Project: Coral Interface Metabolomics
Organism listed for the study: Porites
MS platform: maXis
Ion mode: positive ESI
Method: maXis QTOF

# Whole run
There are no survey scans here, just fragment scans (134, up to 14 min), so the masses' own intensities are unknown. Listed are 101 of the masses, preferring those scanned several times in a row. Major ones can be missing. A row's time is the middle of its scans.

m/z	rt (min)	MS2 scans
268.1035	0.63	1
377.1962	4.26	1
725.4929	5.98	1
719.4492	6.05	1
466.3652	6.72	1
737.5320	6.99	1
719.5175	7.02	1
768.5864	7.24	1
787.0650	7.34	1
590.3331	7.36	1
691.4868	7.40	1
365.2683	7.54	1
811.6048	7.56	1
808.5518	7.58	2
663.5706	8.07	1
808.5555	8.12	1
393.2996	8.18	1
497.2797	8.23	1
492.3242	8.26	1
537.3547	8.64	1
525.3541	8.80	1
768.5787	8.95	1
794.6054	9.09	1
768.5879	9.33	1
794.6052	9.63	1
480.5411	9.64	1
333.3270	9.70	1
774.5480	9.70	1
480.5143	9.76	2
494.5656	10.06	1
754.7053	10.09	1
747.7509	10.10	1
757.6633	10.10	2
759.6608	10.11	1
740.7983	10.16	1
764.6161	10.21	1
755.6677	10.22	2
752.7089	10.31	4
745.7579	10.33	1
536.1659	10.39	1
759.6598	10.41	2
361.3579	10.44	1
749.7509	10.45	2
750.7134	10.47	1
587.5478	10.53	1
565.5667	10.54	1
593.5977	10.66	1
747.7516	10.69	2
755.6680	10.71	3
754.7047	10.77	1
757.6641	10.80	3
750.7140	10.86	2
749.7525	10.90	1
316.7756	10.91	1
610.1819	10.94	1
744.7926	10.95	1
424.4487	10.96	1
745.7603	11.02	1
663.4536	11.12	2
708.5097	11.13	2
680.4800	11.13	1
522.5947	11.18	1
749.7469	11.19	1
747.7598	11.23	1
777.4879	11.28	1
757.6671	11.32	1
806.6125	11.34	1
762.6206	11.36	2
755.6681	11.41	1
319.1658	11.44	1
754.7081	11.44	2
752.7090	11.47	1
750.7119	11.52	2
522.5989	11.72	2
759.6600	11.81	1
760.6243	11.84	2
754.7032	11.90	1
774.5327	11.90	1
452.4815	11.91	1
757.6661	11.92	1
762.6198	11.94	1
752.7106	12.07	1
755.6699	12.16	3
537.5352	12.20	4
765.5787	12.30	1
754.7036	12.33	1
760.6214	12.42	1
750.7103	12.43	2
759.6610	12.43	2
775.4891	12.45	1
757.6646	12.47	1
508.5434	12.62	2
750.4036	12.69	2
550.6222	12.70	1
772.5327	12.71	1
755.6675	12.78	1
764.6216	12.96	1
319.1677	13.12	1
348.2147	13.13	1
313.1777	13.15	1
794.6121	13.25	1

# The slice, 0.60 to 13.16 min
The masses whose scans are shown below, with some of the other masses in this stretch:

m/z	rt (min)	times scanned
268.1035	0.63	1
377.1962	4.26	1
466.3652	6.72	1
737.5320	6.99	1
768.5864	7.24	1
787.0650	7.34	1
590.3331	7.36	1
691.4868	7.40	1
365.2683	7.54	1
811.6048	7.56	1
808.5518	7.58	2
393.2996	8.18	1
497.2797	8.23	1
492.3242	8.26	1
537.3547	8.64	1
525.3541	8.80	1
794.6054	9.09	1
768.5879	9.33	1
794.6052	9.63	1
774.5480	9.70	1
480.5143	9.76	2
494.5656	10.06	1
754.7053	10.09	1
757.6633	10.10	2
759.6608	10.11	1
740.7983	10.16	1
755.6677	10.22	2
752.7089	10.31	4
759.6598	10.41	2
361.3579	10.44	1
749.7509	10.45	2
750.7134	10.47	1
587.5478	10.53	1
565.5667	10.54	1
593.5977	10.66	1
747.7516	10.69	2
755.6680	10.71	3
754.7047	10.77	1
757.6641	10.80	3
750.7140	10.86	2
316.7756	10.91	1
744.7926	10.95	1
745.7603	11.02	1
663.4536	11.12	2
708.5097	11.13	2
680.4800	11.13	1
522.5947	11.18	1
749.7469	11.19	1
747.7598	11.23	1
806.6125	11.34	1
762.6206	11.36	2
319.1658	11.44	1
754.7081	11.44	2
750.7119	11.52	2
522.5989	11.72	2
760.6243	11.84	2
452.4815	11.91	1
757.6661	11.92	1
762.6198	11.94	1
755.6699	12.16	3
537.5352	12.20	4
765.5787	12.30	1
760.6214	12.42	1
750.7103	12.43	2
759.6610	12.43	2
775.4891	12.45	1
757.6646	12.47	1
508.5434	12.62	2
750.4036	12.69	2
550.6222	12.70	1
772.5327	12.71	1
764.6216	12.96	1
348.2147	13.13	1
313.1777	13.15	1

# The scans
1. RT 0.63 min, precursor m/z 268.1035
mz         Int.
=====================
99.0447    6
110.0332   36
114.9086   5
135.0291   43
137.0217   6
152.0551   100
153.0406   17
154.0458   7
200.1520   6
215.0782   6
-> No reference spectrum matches. Formula: undetermined. Small ions: 99.0447 C5H7O2+.

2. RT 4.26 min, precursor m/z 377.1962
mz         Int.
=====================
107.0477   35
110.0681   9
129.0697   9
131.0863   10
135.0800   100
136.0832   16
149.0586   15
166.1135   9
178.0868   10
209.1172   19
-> Likely Bisphenol A bis(2,3-dihydroxypropyl) ether, CC(C)(c1ccc(OCC(O)CO)cc1)c1ccc(OCC(O)CO)cc1 (C21H28O6, [M+H]+). Likely class: Benzene and substituted derivatives.
Peak assignments: 129.0697 = C10H9+ | 131.0863 = C10H11+ | 135.0800 = C9H11O+ | 209.1172 = C12H17O3+ (piece *C(C)(C)c1ccc(OCC(O)CO)cc1)
Possible structures for C21H28O6 [M+H]+ (probability): 83% Bisphenol A bis(2,3-dihydroxypropyl) ether, CC(C)(c1ccc(OCC(O)CO)cc1)c1ccc(OCC(O)CO)cc1 | 17% not listed

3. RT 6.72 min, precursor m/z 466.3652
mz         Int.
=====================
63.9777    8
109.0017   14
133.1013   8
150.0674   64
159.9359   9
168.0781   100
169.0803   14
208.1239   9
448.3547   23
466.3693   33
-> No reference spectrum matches. Formula candidates: C24H53NO5P+ 0.41. Losses from the precursor: H2O to 448.3547. Small ions: 133.1013 C10H13+.

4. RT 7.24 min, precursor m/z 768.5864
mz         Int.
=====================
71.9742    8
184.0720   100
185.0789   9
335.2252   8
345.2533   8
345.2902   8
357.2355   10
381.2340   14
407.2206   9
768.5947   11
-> ether phosphatidylcholine; PC O-36:4; C44H82NO7P; [M+H]+.

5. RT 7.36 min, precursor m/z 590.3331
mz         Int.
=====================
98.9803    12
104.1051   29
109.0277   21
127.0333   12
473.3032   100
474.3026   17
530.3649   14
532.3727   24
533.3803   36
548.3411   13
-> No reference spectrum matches. Formula: undetermined.

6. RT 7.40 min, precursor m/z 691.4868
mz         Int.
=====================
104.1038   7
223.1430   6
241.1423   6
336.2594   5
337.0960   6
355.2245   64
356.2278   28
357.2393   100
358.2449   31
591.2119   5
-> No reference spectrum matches. Formula candidates: C39H67N2O8+ 0.10.

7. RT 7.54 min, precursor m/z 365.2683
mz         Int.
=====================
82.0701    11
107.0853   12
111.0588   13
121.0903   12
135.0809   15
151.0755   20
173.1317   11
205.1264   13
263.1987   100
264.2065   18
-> Ion formula probably C22H37O4+.

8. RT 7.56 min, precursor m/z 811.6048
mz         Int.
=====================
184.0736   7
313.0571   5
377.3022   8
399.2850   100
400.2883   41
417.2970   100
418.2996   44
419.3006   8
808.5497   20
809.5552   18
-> Ion formula C48H84NaO8+; adduct and structure open.
Peak assignments: 377.3022 = C22H42NaO3+ | 399.2850 = C24H40NaO3+ | 417.2970 = C24H42NaO4+

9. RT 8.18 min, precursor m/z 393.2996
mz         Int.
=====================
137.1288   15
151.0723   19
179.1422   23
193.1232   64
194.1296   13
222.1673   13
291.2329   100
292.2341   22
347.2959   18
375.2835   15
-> Ion formula C24H41O4+; adduct and structure open.
Peak assignments: 179.1422 = C12H19O+ | 193.1232 = C12H17O2+ | 194.1296 = C12H18O2+• | 291.2329 = C19H31O2+ | 347.2959 = C23H39O2+ (loss of CH2O2)
Possible structures for C24H40O4 [M+H]+ (probability): 7% Hyodeoxycholic acid, CC(CCC(=O)O)C1CCC2C3CC(O)C4CC(O)CCC4(C)C3CCC12C | 5% Muqubilin, CC(=CCCC1(C)CCC(C(C)C(=O)O)OO1)CCC1=C(C)CCCC1(C)C | 88% not listed

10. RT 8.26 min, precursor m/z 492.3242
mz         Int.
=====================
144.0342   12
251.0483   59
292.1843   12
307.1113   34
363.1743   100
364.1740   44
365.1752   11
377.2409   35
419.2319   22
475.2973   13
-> Ion formula probably C30H42N3O3+. A better scan would help confirm this. Some main peaks are unassigned, so the spectrum may be mixed.

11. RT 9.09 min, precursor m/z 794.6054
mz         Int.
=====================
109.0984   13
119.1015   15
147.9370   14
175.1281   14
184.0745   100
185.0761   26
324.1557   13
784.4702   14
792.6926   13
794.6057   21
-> Lipid: PC O-38:5 (C46H84NO7P, [M+H]+). Only the total of carbons and double bonds is known.
Peak assignments: 324.1557 = C13H27NO6P+ | 794.6057 = C46H85NO7P+ (precursor)

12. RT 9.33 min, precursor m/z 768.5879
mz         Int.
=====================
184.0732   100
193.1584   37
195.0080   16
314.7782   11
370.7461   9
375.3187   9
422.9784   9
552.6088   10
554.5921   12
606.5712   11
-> Level 3: PC O-36:4 | C44H82NO7P | [M+H]+. Sum composition; the individual chains are not resolved.
Peak assignments: 184.0732 = C5H15NO4P+ | 193.1584 = C13H21O+ | 552.6088 = C37H78NO+

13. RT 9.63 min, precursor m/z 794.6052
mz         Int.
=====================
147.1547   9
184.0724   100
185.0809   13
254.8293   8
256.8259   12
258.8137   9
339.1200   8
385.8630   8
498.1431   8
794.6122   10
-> ether phosphatidylcholine; PC O-38:5; C46H84NO7P; [M+H]+.
Peak assignments: 184.0724 = C5H15NO4P+ | 185.0809 = C9H13O4+ | 794.6122 = C46H85NO7P+ (precursor)

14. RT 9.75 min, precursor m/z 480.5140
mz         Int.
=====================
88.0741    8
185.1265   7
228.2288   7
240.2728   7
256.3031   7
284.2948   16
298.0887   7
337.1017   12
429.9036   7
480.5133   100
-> Ion formula probably C32H66NO+.

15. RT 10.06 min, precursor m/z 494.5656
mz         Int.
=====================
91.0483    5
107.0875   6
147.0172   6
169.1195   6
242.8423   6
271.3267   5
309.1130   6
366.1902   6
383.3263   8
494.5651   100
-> Ion formula probably C34H72N+.

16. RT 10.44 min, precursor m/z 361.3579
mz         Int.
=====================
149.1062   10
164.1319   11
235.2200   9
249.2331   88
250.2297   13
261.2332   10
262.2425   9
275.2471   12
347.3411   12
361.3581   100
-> Ion formula probably C24H45N2+.
Peak assignments: 249.2331 = C16H29N2+ | 261.2332 = C17H29N2+ | 275.2471 = C18H31N2+ (loss of C6H14) | 347.3411 = C23H43N2+ (loss of CH2) | 361.3581 = C24H45N2+ (precursor)

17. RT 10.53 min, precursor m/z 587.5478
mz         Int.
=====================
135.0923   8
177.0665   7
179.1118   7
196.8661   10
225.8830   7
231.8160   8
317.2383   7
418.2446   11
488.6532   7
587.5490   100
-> Ion formula probably C36H72N2NaO2+. Another ion of the same compound would help confirm this.

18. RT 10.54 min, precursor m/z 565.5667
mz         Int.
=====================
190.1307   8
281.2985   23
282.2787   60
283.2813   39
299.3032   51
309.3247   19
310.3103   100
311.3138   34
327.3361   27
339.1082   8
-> C36H73N2O2+; most likely C36H72N2O2 as [M+H]+. No structure assigned.
Peak assignments: 282.2787 = C18H36NO+ | 310.3103 = C20H40NO+ | 327.3361 = C20H43N2O+
Possible structures for C36H72N2O2 [M+H]+ (probability): 31% N-[2-(hexadecanoylamino)ethyl]octadecanamide, CCCCCCCCCCCCCCCCCC(=O)NCCNC(=O)CCCCCCCCCCCCCCC | 15% N-[4-(hexadecanoylamino)butyl]hexadecanamide, CCCCCCCCCCCCCCCC(=O)NCCCCNC(=O)CCCCCCCCCCCCCCC | 54% not listed

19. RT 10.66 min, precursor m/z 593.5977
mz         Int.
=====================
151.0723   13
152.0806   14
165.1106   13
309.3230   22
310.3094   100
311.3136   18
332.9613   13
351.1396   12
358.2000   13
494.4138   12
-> Ion formula probably C38H77N2O2+. Some main peaks are unassigned, so the spectrum may be mixed.

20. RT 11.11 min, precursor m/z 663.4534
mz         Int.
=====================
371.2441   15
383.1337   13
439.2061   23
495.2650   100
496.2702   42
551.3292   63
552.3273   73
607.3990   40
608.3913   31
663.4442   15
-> Tentatively Tris(2,4-di-tert-butylphenyl)phosphate, CC(C)(C)c1ccc(OP(=O)(Oc2ccc(C(C)(C)C)cc2C(C)(C)C)Oc2ccc(C(C)(C)C)cc2C(C)(C)C)c(C(C)(C)C)c1 (C42H63O4P, [M+H]+). Some main peaks are unassigned, so the spectrum may be mixed.

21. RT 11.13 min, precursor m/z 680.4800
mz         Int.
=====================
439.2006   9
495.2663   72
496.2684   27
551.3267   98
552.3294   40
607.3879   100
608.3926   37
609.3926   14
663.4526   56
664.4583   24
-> Comes out with scan 20, and together they fit one molecule, C42H63O4P, as [M+H]+ there and [M+NH4]+ here. Likely Tris(2,4-di-tert-butylphenyl)phosphate, CC(C)(C)c1ccc(OP(=O)(Oc2ccc(C(C)(C)C)cc2C(C)(C)C)Oc2ccc(C(C)(C)C)cc2C(C)(C)C)c(C(C)(C)C)c1 (C42H63O4P, [M+NH4]+). Likely class: Organic phosphoric acids and derivatives.
Peak assignments: 495.2663 = C30H40O4P+ | 551.3267 = C34H48O4P+ | 607.3879 = C38H56O4P+ (loss of C4H11N) | 609.3926 = C37H56NO4P+• | 663.4526 = C42H64O4P+ (loss of NH3)
Possible structures for C42H63O4P [M+NH4]+ (probability): 82% Tris(2,4-di-tert-butylphenyl)phosphate, CC(C)(C)c1ccc(OP(=O)(Oc2ccc(C(C)(C)C)cc2C(C)(C)C)Oc2ccc(C(C)(C)C)cc2C(C)(C)C)c(C(C)(C)C)c1 | 18% not listed

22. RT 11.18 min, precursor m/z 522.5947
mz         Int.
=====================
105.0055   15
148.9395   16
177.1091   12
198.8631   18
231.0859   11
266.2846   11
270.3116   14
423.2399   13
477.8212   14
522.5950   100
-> Ion formula probably C36H76N+. A better scan would help confirm this. Some main peaks are unassigned, so the spectrum may be mixed.

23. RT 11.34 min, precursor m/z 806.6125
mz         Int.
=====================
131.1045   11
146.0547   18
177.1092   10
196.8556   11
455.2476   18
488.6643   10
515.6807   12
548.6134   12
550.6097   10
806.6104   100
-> Ion formula probably C45H85NNaO9+. Another ion of the same compound would help confirm this.

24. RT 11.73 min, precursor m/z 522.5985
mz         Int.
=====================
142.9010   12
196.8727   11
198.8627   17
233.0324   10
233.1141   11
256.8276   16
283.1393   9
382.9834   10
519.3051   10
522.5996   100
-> Ion formula probably C36H76N+. A better scan would help confirm this.

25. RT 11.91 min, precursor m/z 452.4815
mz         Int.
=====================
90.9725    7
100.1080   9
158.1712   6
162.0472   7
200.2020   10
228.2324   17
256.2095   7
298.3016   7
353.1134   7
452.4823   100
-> Ion formula probably C30H62NO+.

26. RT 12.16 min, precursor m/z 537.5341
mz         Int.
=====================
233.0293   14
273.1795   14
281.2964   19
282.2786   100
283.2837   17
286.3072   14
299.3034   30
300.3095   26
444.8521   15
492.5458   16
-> Ion formula probably C34H69N2O2+. Some main peaks are unassigned, so the spectrum may be mixed.

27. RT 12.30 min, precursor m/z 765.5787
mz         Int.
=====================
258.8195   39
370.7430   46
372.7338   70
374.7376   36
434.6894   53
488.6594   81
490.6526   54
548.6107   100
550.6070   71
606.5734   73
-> Ion formula probably C43H83NaO7P+. Another ion of the same compound would help confirm this. Some main peaks are unassigned, so the spectrum may be mixed.

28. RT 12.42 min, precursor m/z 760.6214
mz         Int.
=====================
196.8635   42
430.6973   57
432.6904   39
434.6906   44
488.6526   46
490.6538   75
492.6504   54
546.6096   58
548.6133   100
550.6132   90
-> Ion formula probably C43H87NO7P+. A better scan would help confirm this. Some main peaks are unassigned, so the spectrum may be mixed.

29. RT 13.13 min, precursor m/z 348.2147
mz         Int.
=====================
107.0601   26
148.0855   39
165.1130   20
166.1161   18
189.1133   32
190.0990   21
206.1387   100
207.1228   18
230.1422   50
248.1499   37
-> Ion formula probably C20H30NO4+. A better scan would help confirm this. Some main peaks are unassigned, so the spectrum may be mixed.

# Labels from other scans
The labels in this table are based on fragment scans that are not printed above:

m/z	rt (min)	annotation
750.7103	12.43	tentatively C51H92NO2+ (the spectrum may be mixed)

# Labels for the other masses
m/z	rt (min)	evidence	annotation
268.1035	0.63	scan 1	unlabelled
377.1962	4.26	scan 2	likely Bisphenol A bis(2,3-dihydroxypropyl) ether, C21H28O6 [M+H]+, usually a lab contaminant
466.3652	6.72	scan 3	unlabelled
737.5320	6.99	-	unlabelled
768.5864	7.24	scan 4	PC O-36:4, C44H82NO7P [M+H]+
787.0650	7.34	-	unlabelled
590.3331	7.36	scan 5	unlabelled
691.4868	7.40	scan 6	unlabelled
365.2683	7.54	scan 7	tentatively C22H37O4+
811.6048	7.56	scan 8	C48H84NaO8+
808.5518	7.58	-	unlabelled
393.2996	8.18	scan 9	C24H41O4+
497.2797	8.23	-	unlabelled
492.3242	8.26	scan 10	tentatively C30H42N3O3+ (the spectrum may be mixed)
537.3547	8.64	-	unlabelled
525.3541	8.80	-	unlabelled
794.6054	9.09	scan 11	PC O-38:5, C46H84NO7P [M+H]+
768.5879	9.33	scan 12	PC O-36:4, C44H82NO7P [M+H]+
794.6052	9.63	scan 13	PC O-38:5, C46H84NO7P [M+H]+
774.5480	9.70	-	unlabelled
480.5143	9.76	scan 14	tentatively C32H66NO+
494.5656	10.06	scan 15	tentatively C34H72N+
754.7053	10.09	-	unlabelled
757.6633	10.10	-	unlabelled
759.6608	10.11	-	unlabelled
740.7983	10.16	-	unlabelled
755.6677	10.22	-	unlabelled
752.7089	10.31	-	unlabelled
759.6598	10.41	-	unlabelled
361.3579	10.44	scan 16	tentatively C24H45N2+
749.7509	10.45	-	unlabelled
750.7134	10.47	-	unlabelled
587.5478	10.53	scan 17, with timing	probably [M+Na]+ of the molecule that gives 565.5667 (C36H72N2O2)
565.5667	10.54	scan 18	probably C36H72N2O2 [M+H]+
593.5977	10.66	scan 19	tentatively C38H77N2O2+ (the spectrum may be mixed)
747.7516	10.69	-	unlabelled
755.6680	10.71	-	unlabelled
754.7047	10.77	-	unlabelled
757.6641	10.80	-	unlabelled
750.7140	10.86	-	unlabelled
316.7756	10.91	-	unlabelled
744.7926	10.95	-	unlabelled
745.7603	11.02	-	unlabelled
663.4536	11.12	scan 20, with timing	probably [M+H]+ of the molecule that gives 680.4800 (likely Tris(2,4-di-tert-butylphenyl)phosphate), usually a lab contaminant
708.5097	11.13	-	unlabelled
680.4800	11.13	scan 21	likely Tris(2,4-di-tert-butylphenyl)phosphate, C42H63O4P [M+NH4]+, usually a lab contaminant
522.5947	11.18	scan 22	tentatively C36H76N+ (the spectrum may be mixed)
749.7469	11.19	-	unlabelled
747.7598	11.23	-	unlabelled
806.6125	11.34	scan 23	tentatively C45H85NNaO9+
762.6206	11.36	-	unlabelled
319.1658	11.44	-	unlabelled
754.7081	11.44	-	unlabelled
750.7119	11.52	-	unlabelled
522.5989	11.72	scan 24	tentatively C36H76N+
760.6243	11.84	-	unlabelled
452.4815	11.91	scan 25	tentatively C30H62NO+
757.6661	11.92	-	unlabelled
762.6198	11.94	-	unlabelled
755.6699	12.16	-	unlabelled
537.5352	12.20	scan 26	tentatively C34H69N2O2+ (the spectrum may be mixed)
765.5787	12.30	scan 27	tentatively C43H83NaO7P+ (the spectrum may be mixed)
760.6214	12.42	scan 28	tentatively C43H87NO7P+ (the spectrum may be mixed)
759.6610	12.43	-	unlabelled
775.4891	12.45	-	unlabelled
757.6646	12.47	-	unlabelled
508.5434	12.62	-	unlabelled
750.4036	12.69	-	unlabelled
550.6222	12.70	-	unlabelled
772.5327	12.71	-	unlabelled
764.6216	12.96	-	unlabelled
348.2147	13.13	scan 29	tentatively C20H30NO4+ (the spectrum may be mixed)
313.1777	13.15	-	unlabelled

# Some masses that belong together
- At 10.54 min, 2 masses probably come from one molecule, C36H72N2O2: 565.5667 [M+H]+ and 587.5478 [M+Na]+.
- At 11.13 min, 2 masses probably come from one molecule, likely Tris(2,4-di-tert-butylphenyl)phosphate (C42H63O4P), usually a lab contaminant: 680.4800 [M+NH4]+ and 663.4536 [M+H]+.